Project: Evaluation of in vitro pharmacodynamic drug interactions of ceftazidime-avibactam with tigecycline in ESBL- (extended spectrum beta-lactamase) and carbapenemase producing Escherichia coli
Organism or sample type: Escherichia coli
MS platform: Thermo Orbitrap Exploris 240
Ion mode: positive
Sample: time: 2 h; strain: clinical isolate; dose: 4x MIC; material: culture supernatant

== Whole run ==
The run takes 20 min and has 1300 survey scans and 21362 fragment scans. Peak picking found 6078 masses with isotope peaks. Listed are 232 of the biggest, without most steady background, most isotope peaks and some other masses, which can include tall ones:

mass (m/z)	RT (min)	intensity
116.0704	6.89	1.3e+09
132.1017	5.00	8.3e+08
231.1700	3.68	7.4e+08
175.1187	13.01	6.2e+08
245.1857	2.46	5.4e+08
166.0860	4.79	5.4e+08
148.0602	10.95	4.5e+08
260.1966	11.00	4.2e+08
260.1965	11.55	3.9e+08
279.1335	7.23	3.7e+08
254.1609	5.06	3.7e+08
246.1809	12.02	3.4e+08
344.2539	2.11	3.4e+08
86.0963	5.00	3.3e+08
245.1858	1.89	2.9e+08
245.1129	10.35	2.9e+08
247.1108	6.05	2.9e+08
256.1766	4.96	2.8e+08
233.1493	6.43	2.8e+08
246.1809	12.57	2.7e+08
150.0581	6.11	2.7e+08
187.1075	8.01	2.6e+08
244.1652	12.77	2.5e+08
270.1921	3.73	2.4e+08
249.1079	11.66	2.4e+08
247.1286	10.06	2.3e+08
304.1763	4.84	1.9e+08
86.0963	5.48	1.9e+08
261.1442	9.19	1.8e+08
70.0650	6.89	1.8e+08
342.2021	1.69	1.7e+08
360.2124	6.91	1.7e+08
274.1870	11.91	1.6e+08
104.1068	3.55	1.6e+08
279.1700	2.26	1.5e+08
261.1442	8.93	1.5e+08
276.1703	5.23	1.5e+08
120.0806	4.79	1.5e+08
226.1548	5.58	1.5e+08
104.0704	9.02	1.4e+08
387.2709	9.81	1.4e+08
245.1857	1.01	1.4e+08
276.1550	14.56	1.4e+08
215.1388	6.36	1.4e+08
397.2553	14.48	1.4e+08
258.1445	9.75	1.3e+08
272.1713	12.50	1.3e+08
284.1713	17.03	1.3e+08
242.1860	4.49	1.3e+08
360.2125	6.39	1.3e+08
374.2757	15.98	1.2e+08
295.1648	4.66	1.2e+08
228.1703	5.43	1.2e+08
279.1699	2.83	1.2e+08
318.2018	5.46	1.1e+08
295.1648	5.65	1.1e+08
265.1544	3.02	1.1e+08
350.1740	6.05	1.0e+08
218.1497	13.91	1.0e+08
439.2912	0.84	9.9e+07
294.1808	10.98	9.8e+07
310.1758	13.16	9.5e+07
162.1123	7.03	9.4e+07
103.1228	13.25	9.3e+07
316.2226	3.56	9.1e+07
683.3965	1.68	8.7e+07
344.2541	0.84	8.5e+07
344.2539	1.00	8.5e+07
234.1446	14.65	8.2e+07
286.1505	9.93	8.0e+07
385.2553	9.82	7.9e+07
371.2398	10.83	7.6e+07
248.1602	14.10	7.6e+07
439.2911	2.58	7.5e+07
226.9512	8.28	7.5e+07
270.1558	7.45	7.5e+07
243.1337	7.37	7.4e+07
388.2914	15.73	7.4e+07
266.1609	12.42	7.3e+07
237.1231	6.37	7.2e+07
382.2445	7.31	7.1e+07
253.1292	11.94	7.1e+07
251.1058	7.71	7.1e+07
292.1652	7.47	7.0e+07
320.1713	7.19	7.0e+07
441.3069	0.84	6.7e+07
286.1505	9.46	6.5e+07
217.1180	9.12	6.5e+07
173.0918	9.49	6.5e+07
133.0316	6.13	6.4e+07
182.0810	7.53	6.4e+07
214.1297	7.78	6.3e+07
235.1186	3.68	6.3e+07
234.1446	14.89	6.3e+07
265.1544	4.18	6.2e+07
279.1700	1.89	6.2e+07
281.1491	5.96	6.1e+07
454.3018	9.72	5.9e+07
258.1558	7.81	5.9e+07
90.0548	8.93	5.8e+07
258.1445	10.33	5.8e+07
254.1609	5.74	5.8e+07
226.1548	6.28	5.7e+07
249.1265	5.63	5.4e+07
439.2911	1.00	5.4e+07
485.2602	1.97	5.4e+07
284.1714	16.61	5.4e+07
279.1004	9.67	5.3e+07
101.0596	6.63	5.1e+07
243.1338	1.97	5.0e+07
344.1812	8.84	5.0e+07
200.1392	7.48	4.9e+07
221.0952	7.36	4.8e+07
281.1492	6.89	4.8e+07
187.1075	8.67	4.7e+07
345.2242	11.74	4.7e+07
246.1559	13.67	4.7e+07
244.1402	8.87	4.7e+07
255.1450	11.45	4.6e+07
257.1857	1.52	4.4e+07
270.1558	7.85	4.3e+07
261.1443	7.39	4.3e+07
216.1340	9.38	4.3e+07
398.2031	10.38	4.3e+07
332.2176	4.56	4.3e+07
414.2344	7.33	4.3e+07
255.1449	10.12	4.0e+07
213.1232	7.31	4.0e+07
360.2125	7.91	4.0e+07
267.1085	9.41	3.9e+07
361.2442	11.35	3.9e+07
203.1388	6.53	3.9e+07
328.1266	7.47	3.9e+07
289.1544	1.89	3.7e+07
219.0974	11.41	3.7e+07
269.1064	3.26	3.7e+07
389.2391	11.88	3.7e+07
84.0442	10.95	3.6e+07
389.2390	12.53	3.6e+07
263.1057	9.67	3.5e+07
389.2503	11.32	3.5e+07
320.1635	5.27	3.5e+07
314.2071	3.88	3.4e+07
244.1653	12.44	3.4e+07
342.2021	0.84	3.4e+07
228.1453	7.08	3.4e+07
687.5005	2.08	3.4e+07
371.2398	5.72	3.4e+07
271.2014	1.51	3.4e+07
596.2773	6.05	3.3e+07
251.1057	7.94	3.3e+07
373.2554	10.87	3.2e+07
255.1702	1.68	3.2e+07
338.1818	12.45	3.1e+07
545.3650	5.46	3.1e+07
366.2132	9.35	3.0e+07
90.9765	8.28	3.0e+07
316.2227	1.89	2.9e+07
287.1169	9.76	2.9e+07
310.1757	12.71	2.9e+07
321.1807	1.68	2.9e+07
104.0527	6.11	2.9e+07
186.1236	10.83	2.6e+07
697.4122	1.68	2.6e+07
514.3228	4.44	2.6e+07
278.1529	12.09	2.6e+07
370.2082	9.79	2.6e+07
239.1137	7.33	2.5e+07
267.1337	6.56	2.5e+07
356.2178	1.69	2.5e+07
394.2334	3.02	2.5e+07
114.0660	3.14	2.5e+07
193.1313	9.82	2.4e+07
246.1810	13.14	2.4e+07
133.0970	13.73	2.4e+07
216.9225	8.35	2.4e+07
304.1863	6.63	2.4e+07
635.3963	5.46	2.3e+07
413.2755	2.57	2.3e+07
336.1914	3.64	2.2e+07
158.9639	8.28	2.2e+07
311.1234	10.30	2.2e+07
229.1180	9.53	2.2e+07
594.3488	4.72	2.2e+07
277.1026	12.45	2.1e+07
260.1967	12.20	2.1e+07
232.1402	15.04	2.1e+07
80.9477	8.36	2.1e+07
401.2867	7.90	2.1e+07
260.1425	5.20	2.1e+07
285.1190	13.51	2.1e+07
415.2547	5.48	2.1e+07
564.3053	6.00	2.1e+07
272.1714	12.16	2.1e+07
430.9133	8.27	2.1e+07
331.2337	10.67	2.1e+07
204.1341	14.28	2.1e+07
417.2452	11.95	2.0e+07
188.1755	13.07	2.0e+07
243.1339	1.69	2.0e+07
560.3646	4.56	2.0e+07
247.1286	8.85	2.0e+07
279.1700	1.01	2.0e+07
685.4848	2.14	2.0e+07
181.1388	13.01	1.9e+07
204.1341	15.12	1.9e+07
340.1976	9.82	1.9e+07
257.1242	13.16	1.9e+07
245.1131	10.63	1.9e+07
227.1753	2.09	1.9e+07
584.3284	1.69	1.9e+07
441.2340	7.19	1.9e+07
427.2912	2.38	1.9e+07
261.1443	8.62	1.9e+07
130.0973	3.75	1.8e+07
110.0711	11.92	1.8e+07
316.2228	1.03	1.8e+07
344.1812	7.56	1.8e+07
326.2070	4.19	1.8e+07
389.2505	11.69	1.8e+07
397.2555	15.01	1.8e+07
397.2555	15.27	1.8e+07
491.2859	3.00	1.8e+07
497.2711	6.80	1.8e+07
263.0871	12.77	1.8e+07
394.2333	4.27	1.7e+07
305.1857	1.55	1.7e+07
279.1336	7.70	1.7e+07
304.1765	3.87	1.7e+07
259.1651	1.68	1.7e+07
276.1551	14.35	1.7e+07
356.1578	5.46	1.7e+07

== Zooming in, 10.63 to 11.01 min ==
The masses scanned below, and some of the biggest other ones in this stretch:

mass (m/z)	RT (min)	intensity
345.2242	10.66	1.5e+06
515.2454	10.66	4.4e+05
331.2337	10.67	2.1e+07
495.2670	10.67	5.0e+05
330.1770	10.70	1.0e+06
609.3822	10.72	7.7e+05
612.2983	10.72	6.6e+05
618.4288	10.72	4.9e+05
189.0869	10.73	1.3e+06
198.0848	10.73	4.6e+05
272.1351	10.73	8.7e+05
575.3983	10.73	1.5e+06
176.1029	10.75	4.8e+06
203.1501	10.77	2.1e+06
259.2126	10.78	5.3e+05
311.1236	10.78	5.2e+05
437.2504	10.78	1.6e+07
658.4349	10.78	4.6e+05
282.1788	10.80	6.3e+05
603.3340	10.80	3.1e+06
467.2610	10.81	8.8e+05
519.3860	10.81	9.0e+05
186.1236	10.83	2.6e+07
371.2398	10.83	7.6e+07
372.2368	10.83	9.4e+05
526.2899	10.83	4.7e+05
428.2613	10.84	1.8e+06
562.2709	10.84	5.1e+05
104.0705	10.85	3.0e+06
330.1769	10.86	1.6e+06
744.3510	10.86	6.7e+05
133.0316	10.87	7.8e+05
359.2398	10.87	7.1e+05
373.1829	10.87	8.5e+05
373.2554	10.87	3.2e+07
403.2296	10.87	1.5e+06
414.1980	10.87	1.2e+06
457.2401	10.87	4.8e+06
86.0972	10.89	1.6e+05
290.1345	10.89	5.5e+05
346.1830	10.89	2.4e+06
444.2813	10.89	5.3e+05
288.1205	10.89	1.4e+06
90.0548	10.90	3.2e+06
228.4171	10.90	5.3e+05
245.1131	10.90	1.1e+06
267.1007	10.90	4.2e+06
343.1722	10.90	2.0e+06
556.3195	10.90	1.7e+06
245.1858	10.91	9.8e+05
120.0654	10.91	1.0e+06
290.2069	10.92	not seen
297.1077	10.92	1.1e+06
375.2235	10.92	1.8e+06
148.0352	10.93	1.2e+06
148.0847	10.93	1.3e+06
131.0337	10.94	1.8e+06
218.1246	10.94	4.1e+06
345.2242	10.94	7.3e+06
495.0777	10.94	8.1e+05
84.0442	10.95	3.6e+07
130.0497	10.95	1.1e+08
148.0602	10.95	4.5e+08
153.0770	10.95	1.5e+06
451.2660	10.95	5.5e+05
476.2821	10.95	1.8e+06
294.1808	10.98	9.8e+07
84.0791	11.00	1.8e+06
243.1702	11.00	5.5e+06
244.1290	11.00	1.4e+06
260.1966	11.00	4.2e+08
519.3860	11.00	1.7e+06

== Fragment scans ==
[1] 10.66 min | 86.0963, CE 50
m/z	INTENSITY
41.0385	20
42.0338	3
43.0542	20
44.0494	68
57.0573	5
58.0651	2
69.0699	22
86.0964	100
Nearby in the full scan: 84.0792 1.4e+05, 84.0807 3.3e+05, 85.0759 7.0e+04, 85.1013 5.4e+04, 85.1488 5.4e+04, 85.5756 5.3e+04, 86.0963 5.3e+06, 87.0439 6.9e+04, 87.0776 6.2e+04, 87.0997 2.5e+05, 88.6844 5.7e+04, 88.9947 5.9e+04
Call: The ion is C5H12N+.
Peak assignments: 41.0385 C3H5+ loss of C2H7N; 42.0338 C2H4N+ loss of C3H8; 43.0542 C3H7+ loss of C2H5N; 44.0494 C2H6N+ loss of C3H6; 69.0699 C5H9+ loss of NH3; 86.0964 precursor

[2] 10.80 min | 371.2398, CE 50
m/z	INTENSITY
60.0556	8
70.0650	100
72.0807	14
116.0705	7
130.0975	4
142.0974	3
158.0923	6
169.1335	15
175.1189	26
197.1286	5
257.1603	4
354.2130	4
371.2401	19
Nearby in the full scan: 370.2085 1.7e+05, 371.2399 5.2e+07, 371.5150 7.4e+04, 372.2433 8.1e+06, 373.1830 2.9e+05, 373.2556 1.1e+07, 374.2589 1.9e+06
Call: The ion is C16H31N6O4+. Class: Polypeptides.
Peak assignments: 70.0650 C4H8N+; 72.0807 C4H10N+; 116.0705 C5H10NO2+; 130.0975 C5H12N3O+; 158.0923 C6H12N3O2+; 169.1335 C9H17N2O+; 175.1189 C6H15N4O2+ loss of C10H16N2O2; 197.1286 C10H17N2O2+ loss of C6H14N4O2; 371.2401 precursor

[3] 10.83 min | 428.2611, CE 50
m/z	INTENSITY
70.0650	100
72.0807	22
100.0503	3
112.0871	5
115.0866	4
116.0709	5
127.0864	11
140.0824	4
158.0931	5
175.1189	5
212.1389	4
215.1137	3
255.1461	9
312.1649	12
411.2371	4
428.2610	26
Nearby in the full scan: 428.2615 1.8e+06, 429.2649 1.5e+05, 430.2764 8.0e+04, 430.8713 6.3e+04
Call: C18H34N7O5+; most likely C18H33N7O5 as [M+H]+. No structure assigned. Class: Polypeptides.
Peak assignments: 70.0650 C4H8N+; 72.0807 C4H10N+; 112.0871 C5H10N3+; 115.0866 C5H11N2O+; 116.0709 C5H10NO2+; 127.0864 C6H11N2O+; 140.0824 C6H10N3O+; 158.0931 C6H12N3O2+; 175.1189 C6H15N4O2+; 212.1389 C10H18N3O2+; 428.2610 precursor
Chance of each structure for C18H33N7O5 [M+H]+: CC(C)C(N)C(=O)NCC(=O)N1CCCC1C(=O)NC(CCCNC(=N)N)C(=O)O (in silico), p=0.11; other, p=0.89

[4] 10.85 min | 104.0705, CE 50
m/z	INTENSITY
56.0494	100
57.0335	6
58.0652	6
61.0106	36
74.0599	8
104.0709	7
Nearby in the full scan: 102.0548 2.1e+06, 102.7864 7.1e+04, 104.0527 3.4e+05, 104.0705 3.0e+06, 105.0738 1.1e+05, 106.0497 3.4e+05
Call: C4H10NO2+; most likely C4H9NO2 as [M+H]+. No structure assigned.
Peak assignments: 56.0494 C3H6N+ loss of CH4O2; 57.0335 C3H5O+ loss of CH5NO; 58.0652 C3H8N+ loss of CH2O2; 74.0599 C3H8NO+ loss of CH2O; 104.0709 precursor
Chance of each structure for C4H9NO2 [M+H]+: (3-aminooxetan-3-yl)methanol, NC1(CO)COC1, p=0.11; other, p=0.89

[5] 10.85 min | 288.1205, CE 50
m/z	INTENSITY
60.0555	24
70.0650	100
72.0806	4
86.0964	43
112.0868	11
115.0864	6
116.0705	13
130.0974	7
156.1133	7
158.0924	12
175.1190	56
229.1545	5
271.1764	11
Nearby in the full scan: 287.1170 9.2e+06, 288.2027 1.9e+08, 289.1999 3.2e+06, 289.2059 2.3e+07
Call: [M+H]+ of C11H18N4O3S; a weak lead is methionylhistidine, CSCCC(N)C(=O)NC(Cc1cnc[nH]1)C(=O)O or something close to it. Class: Carboxylic acids and derivatives. What was isolated is the M+1 isotope of that ion. The spectrum may be mixed.

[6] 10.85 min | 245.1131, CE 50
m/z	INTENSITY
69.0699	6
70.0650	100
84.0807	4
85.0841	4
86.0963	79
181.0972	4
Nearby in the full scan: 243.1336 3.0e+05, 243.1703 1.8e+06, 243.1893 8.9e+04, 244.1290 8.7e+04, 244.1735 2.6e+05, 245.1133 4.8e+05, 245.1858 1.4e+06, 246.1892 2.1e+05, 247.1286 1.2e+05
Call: Ion formula probably C10H17N2O5+. Class: Carboxylic acids and derivatives. The spectrum may be mixed.
Peak assignments: 69.0699 C5H9+ loss of C5H8N2O5; 70.0650 C4H8N+ loss of C6H9NO5; 84.0807 C5H10N+ loss of C5H7NO5; 86.0963 C5H12N+ loss of C5H5NO5; 181.0972 C9H13N2O2+ loss of CH2O2 + H2O
Chance of each structure for C10H16N2O5 [M+H]+: Prolylglutamic acid, O=C(O)CCC(NC(=O)C1CCCN1)C(=O)O, p=0.13; Glu-Pro, NC(CCC(=O)O)C(=O)N1CCCC1C(=O)O, p=0.03; other, p=0.84

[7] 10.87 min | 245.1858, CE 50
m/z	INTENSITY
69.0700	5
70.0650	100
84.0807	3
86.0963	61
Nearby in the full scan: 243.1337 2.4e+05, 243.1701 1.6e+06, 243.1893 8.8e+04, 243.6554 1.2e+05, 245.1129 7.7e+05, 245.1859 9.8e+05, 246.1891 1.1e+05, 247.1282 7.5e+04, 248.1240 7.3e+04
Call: C12H25N2O3+; most likely C12H24N2O3 as [M+H]+. No structure assigned. Class: Carboxylic acids and derivatives. This scan alone may not settle the call.
Peak assignments: 69.0700 C5H9+ loss of C7H16N2O3; 70.0650 C4H8N+ loss of C8H17NO3; 86.0963 C5H12N+ loss of C7H13NO3

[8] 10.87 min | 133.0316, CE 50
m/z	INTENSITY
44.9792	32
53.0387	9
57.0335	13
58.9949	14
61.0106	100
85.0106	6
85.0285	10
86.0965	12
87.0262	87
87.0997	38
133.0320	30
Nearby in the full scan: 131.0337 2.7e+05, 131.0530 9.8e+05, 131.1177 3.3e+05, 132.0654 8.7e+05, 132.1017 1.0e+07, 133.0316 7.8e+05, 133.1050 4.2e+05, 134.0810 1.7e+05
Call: Losses from the precursor: CH2O2 to 87.0262. Low-mass fragments fit 85.0285 C4H5O2+, 57.0335 C3H5O+, 53.0387 C4H5+. Formula: undetermined. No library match.

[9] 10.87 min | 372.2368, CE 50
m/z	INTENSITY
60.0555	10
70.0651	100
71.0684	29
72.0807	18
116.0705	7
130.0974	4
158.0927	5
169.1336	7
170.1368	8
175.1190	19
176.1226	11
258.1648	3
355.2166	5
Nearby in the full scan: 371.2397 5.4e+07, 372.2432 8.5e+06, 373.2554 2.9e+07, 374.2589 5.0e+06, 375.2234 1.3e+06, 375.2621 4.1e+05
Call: Low-mass fragments fit 169.1336 C9H17N2O+, 116.0705 C5H10NO2+, 72.0807 C4H10N+, 70.0651 C4H8N+. Formula: undetermined. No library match. The spectrum may be mixed.

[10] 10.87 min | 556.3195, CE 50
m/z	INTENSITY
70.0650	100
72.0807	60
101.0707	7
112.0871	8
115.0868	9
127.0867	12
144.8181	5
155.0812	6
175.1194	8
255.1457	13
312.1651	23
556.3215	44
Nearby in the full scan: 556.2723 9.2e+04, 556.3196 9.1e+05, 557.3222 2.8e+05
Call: C23H42N9O7+; most likely C23H41N9O7 as [M+H]+. No structure assigned. Class: Polypeptides.
Peak assignments: 70.0650 C4H8N+; 72.0807 C4H10N+; 101.0707 C4H9N2O+; 112.0871 C5H10N3+; 115.0868 C5H11N2O+; 127.0867 C6H11N2O+; 155.0812 C7H11N2O2+; 175.1194 C6H15N4O2+; 255.1457 C11H19N4O3+; 312.1651 C11H20N8O3+•; 556.3215 precursor

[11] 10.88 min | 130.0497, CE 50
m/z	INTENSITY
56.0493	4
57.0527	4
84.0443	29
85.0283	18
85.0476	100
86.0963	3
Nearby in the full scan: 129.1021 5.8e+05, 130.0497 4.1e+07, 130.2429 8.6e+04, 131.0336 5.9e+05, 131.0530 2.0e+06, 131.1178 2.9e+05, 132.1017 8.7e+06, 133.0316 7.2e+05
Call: The ion is C5H8NO3+. May be an in-source fragment. Some main peaks are unassigned, so the spectrum may be mixed.

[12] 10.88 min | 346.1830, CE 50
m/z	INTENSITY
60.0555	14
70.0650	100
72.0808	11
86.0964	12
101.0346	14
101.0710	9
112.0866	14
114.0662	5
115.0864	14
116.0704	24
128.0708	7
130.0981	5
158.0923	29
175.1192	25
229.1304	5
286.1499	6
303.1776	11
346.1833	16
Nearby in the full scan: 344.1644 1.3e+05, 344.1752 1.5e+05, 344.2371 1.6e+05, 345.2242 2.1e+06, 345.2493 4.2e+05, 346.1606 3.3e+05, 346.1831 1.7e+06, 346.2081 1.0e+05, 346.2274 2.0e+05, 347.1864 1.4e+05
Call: C12H24N7O5+; most likely C12H23N7O5 as [M+H]+. No structure assigned. Class: Polypeptides.
Peak assignments: 70.0650 C4H8N+; 72.0808 C4H10N+; 86.0964 C5H12N+; 101.0346 C3H5N2O2+; 101.0710 C4H9N2O+; 112.0866 C5H10N3+; 114.0662 C4H8N3O+; 115.0864 C5H11N2O+; 116.0704 C5H10NO2+; 128.0708 C6H10NO2+; 130.0981 C5H12N3O+; 158.0923 C6H12N3O2+ loss of C6H12N4O3; 175.1192 C6H15N4O2+ loss of C6H9N3O3; 286.1499 C11H20N5O4+ loss of CH4N2O; 303.1776 C11H23N6O4+ loss of HNCO; 346.1833 precursor
Chance of each structure for C12H23N7O5 [M+H]+: CC(NC(=O)CNC(N)=O)C(=O)NC(CCCNC(=N)N)C(=O)O (in silico), p=0.12; other, p=0.88

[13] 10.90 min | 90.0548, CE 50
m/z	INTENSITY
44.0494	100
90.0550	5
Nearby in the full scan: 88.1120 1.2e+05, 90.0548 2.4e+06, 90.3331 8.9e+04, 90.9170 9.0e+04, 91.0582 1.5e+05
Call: C3H8NO2+; most likely C3H7NO2 as [M+H]+. No structure assigned. This scan alone may not settle the call.
Peak assignments: 44.0494 C2H6N+ loss of CH2O2; 90.0550 precursor
Chance of each structure for C3H7NO2 [M+H]+: Alanine, CC(N)C(=O)O, p=0.31; Sarcosine, CNCC(=O)O, p=0.03; beta-Alanine, NCCC(=O)O, p=0.03; other, p=0.63

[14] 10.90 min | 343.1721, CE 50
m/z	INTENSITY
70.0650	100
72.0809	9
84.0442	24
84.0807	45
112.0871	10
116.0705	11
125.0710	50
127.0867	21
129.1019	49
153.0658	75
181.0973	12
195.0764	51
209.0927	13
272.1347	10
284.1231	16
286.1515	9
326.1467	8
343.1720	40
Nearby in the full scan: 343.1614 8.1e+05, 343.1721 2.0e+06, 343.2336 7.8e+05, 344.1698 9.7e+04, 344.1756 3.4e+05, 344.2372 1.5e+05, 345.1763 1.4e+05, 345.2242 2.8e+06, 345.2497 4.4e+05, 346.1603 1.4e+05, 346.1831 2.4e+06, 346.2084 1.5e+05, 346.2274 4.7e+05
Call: The ion is C13H23N6O5+.
Peak assignments: 70.0650 C4H8N+; 72.0809 C4H10N+; 84.0442 C4H6NO+; 84.0807 C5H10N+; 112.0871 C5H10N3+; 116.0705 C5H10NO2+; 125.0710 C6H9N2O+; 127.0867 C6H11N2O+; 129.1019 C6H13N2O+; 153.0658 C7H9N2O2+ loss of C6H14N4O3; 181.0973 C9H13N2O2+ loss of C4H10N4O3; 195.0764 C9H11N2O3+ loss of C4H12N4O2; 209.0927 C10H13N2O3+ loss of C3H10N4O2; 272.1347 C10H18N5O4+ loss of C3H5NO; 284.1231 C12H18N3O5+ loss of CH5N3; 286.1515 C11H20N5O4+ loss of C2H3NO; 343.1720 precursor

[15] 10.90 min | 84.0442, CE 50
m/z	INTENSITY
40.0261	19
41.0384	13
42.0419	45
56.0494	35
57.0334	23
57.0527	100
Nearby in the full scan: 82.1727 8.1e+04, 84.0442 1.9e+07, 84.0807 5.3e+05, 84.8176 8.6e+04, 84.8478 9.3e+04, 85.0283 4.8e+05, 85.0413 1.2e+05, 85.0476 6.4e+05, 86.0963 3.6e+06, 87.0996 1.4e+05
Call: Appears at about the same time as scan 11, which has this ion among its fragments, so it may be a piece formed before the scan. Going by this scan only: Ion formula probably C4H6NO+. May be an in-source fragment. Some main peaks are unassigned, so the spectrum may be mixed.

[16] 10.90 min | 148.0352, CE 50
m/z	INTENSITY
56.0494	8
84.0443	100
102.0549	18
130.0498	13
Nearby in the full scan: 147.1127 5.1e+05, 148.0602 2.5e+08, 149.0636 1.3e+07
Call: Low-mass fragments fit 84.0443 C4H6NO+, 56.0494 C3H6N+. Formula: undetermined. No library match. The spectrum may be mixed.

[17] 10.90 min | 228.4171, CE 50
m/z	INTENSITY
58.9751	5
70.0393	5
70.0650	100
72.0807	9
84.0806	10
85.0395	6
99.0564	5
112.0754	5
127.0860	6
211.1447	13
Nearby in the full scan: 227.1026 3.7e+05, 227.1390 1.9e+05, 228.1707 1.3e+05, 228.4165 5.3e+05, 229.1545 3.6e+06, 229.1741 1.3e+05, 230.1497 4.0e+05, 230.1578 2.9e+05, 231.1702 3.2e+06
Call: Formula: undetermined. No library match.

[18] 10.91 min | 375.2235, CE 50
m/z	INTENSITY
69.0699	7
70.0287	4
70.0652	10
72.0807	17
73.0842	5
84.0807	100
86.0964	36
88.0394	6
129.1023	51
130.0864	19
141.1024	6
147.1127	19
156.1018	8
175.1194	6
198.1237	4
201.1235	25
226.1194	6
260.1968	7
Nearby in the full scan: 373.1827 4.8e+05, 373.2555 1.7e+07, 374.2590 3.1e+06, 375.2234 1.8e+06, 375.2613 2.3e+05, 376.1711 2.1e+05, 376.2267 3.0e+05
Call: [M+H]+ of C16H30N4O6; a weak lead is aspartylisoleucyllysine, CCC(C)C(NC(=O)C(N)CC(=O)O)C(=O)NC(CCCCN)C(=O)O or something close to it. Class: Polypeptides.
Peak assignments: 69.0699 C5H9+; 70.0287 C3H4NO+; 70.0652 C4H8N+; 72.0807 C4H10N+; 84.0807 C5H10N+; 86.0964 C5H12N+; 88.0394 C3H6NO2+; 129.1023 C6H13N2O+; 130.0864 C6H12NO2+; 141.1024 C7H13N2O+; 147.1127 C6H15N2O2+; 156.1018 C8H14NO2+; 175.1194 C6H15N4O2+; 201.1235 C9H17N2O3+ loss of C7H14N2O3; 260.1968 C12H26N3O3+ loss of C4H5NO3
Chance of each structure for C16H30N4O6 [M+H]+: aspartylisoleucyllysine, CCC(C)C(NC(=O)C(N)CC(=O)O)C(=O)NC(CCCCN)C(=O)O, p=0.35; other, p=0.65

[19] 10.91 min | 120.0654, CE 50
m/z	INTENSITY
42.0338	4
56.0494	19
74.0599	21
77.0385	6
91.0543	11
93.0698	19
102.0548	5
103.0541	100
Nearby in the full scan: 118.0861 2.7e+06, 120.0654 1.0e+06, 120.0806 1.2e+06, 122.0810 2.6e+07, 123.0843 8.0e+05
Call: The ion is C4H10NO3+. The spectrum may be mixed.

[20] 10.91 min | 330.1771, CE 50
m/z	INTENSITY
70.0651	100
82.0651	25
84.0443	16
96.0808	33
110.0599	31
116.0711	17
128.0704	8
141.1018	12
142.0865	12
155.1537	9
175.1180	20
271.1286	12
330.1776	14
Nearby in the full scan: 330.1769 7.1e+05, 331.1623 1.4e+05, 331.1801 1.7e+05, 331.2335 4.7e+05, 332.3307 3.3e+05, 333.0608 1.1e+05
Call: C13H24N5O5+; most likely C13H23N5O5 as [M+H]+. No structure assigned. Class: Carboxylic acids and derivatives. This scan alone may not settle the call.
Peak assignments: 70.0651 C4H8N+; 82.0651 C5H8N+; 84.0443 C4H6NO+; 96.0808 C6H10N+; 110.0599 C6H8NO+; 116.0711 C5H10NO2+; 128.0704 C6H10NO2+; 141.1018 C7H13N2O+ loss of C6H11N3O4; 142.0865 C7H12NO2+ loss of C6H12N4O3; 155.1537 C9H19N2+ loss of C4H5N3O5; 175.1180 C6H15N4O2+ loss of C7H9NO3; 271.1286 C12H19N2O5+ loss of CH5N3; 330.1776 precursor

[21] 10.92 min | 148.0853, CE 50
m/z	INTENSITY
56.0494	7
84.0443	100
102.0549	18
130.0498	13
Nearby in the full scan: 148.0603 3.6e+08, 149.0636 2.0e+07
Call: Low-mass fragments fit 102.0549 C4H8NO2+, 56.0494 C3H6N+. Formula: undetermined. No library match. The spectrum may be mixed.

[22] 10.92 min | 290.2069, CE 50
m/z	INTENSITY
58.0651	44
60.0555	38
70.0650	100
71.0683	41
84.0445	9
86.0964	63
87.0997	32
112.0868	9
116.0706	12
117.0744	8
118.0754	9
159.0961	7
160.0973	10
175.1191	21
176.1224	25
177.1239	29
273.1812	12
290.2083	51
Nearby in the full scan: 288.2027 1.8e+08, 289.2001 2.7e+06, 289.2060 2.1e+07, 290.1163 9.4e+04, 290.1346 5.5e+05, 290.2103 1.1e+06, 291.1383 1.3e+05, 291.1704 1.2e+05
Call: Losses from the precursor: NH3 to 273.1812. Ranked ion formulas (unconfirmed): C13H28N3O4+, score 0.68. If right, neutral C13H27N3O4, [M+H]+. Assuming C13H28N3O4+: fragments: 273.1812 C13H25N2O4+, 177.1239 C7H17N2O3+, 160.0973 C7H14NO3+, 116.0706 C5H10NO2+, 112.0868 C5H10N3+, 86.0964 C5H12N+, 84.0445 C4H6NO+, 70.0650 C4H8N+, 58.0651 C3H8N+. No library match.

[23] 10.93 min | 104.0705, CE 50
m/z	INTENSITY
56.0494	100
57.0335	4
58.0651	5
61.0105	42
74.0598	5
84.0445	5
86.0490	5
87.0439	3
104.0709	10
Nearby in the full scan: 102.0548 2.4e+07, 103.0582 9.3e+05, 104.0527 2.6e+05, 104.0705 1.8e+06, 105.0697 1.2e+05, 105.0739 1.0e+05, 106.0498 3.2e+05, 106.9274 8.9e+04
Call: C4H10NO2+; most likely C4H9NO2 as [M+H]+. No structure assigned.
Peak assignments: 56.0494 C3H6N+ loss of CH4O2; 57.0335 C3H5O+ loss of CH5NO; 58.0651 C3H8N+ loss of CH2O2; 74.0598 C3H8NO+ loss of CH2O; 104.0709 precursor
Chance of each structure for C4H9NO2 [M+H]+: (3-aminooxetan-3-yl)methanol, NC1(CO)COC1, p=0.11; other, p=0.89

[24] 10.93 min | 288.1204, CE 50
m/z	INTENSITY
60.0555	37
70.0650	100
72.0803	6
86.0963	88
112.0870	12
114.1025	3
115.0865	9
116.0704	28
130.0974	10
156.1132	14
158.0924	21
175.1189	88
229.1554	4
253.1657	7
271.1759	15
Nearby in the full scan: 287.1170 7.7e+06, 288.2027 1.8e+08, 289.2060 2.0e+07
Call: C11H19N4O3S+; most likely C11H18N4O3S as [M+H]+. No structure assigned. What was isolated is the M+1 isotope of that ion. The spectrum may be mixed.

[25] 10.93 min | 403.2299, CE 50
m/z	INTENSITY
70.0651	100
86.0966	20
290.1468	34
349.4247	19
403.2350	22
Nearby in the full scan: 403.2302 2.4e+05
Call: [M+H]+ of C16H30N6O6; a weak lead is leucylaspartylarginine, CC(C)CC(N)C(=O)NC(CC(=O)O)C(=O)NC(CCCN=C(N)N)C(=O)O or something close to it. Class: Polypeptides. This scan alone may not settle the call.
Peak assignments: 70.0651 C4H8N+; 86.0966 C5H12N+

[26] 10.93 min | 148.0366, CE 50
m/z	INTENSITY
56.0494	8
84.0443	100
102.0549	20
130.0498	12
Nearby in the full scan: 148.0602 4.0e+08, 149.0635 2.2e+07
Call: The ion is C6H7NNaO2+. Another ion of the same compound would help confirm this.
Peak assignments: 56.0494 C3H6N+ loss of C3HNaO2; 84.0443 C4H6NO+ loss of C2HNaO

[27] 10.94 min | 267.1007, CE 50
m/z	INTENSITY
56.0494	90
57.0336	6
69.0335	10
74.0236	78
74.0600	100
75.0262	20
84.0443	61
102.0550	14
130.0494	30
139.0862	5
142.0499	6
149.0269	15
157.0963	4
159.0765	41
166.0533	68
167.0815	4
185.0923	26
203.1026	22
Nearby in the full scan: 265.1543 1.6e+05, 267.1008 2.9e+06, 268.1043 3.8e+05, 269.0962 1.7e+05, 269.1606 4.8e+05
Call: C9H19N2O5S+; most likely C9H18N2O5S as [M+H]+. No structure assigned. Class: Carboxylic acids and derivatives.
Peak assignments: 56.0494 C3H6N+; 57.0336 C3H5O+; 69.0335 C4H5O+ loss of C5H14N2O4S; 74.0236 C2H4NO2+ loss of C7H15NO3S; 74.0600 C3H8NO+ loss of C6H11NO4S; 84.0443 C4H6NO+ loss of C5H13NO4S; 102.0550 C4H8NO2+ loss of C5H11NO3S; 130.0494 C5H8NO3+ loss of C4H11NO2S; 139.0862 C7H11N2O+; 142.0499 C6H8NO3+; 149.0269 C5H9O3S+ loss of C4H10N2O2; 157.0963 C7H13N2O2+ loss of C2H6O3S; 159.0765 C6H11N2O3+ loss of C3H8O2S; 166.0533 C5H12NO3S+ loss of C4H7NO2; 167.0815 C8H11N2O2+; 185.0923 C8H13N2O3+; 203.1026 C8H15N2O4+ loss of CH4OS
Chance of each structure for C9H18N2O5S [M+H]+: CC(O)C(N)C(=O)NC(CCS(C)=O)C(=O)O, p=0.31; other, p=0.69

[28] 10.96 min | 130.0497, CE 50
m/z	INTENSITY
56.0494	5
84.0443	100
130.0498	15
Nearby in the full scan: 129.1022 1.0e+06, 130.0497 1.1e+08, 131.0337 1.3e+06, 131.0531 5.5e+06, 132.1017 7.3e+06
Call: The ion is C5H8NO3+.
Peak assignments: 56.0494 C3H6N+ loss of C2H2O3; 84.0443 C4H6NO+ loss of CH2O2; 130.0498 precursor
Chance of each structure for C5H7NO3 [M+H]+: Pyroglutamic acid, O=C1CCC(C(=O)O)N1, p=0.34; 5-hydroxy-2,3-dihydro-1H-pyrrole-2-carboxylic acid, O=C(O)C1CC=C(O)N1, p=0.05; other, p=0.61

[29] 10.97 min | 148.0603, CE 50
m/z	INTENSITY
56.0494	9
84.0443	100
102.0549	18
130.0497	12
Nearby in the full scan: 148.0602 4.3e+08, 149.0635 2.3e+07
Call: Putatively glutamic acid (C5H9NO4, [M+H]+): C(=O)(O)C(N)CCC(=O)O. Belongs to Carboxylic acids and derivatives.
Peak assignments: 56.0494 C3H6N+ loss of C2H4O4; 84.0443 C4H6NO+ loss of CH2O2 + H2O; 102.0549 C4H8NO2+ loss of CH2O2; 130.0497 C5H8NO3+ loss of H2O

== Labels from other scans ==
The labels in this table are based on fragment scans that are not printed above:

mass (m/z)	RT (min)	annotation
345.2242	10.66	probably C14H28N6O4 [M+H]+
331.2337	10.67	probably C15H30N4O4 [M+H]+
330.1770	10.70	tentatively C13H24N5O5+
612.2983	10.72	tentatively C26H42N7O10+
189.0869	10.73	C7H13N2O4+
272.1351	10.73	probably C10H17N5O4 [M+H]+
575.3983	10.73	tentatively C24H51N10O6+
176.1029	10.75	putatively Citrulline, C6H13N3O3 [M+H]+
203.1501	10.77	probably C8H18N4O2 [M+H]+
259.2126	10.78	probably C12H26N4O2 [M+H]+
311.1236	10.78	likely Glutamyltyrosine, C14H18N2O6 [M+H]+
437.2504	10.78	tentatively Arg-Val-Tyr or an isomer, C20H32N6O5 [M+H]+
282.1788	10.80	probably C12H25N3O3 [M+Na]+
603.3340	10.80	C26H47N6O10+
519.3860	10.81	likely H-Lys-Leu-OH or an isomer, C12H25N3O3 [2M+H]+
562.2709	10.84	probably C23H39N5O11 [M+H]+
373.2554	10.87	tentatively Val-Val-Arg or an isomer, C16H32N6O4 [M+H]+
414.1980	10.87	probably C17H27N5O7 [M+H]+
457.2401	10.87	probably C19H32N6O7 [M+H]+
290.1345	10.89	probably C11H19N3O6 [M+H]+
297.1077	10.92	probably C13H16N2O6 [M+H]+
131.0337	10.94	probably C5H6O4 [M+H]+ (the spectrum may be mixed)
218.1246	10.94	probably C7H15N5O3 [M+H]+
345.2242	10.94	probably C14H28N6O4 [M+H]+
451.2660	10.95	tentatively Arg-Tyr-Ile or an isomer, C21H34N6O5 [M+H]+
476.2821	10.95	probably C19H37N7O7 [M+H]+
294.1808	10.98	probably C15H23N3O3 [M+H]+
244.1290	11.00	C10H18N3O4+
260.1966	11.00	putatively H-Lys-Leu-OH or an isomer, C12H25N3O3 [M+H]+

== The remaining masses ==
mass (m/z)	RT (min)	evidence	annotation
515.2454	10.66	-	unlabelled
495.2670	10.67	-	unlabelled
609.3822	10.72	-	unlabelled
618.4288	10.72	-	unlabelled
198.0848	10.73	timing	probably [M+Na]+ of the molecule that gives 176.1029 (putatively Citrulline)
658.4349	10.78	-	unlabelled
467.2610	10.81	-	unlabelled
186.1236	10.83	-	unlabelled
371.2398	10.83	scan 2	C16H31N6O4+
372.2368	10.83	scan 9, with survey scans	probably an isotope peak of 371.2398
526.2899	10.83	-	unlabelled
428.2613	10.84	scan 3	probably C18H33N7O5 [M+H]+
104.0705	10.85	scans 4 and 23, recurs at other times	probably C4H9NO2 [M+H]+ (perhaps background, or a peak's tail)
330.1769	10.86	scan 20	probably C13H23N5O5 [M+H]+
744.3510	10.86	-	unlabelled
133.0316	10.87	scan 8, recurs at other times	unlabelled (perhaps background, or a peak's tail)
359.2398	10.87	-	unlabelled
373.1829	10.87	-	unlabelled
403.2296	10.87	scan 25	tentatively leucylaspartylarginine or an isomer, C16H30N6O6 [M+H]+
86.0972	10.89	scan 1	C5H12N+
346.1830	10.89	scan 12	probably C12H23N7O5 [M+H]+
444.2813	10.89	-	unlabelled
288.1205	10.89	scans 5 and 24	perhaps an isotope peak of C11H19N4O3S+
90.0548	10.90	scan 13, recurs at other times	probably C3H7NO2 [M+H]+ (perhaps background, or a peak's tail)
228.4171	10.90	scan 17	unlabelled
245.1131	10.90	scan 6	tentatively C10H17N2O5+ (the spectrum may be mixed)
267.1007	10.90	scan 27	probably C9H18N2O5S [M+H]+
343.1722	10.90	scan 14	C13H23N6O5+
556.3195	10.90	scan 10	probably C23H41N9O7 [M+H]+
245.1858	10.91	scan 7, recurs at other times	probably C12H24N2O3 [M+H]+ (perhaps background, or a peak's tail)
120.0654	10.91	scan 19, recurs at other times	probably C4H10NO3+ (the spectrum may be mixed) (perhaps background, or a peak's tail)
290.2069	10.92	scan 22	unlabelled
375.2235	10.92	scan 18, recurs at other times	tentatively aspartylisoleucyllysine or an isomer, C16H30N4O6 [M+H]+ (perhaps background, or a peak's tail)
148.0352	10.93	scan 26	probably C6H7NNaO2+
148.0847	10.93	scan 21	unlabelled
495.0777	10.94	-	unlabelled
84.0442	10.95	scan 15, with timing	C4H6NO+, probably an in-source fragment of the molecule that gives 148.0602 (putatively glutamic acid)
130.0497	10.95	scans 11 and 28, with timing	probably [M+H-H2O]+ of the molecule that gives 148.0602 (putatively glutamic acid)
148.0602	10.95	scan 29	putatively glutamic acid, C5H9NO4 [M+H]+
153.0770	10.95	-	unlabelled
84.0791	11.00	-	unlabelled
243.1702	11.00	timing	probably [M+H-NH3]+ of the molecule that gives 260.1966 (putatively H-Lys-Leu-OH or an isomer)
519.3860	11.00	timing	probably [2M+H]+ of the molecule that gives 260.1966 (putatively H-Lys-Leu-OH or an isomer)

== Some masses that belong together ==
- At 10.75 min, 2 masses probably come from one molecule, putatively Citrulline (C6H13N3O3): 176.1029 [M+H]+ and 198.0848 [M+Na]+.
- At 10.95 min, 3 masses probably come from one molecule, putatively glutamic acid (C5H9NO4): 148.0602 [M+H]+, 130.0497 [M+H-H2O]+ and 84.0442 fragment.
- At 11.00 min, 3 masses probably come from one molecule, putatively H-Lys-Leu-OH or an isomer (C12H25N3O3): 260.1966 [M+H]+, 519.3860 [2M+H]+ and 243.1702 [M+H-NH3]+.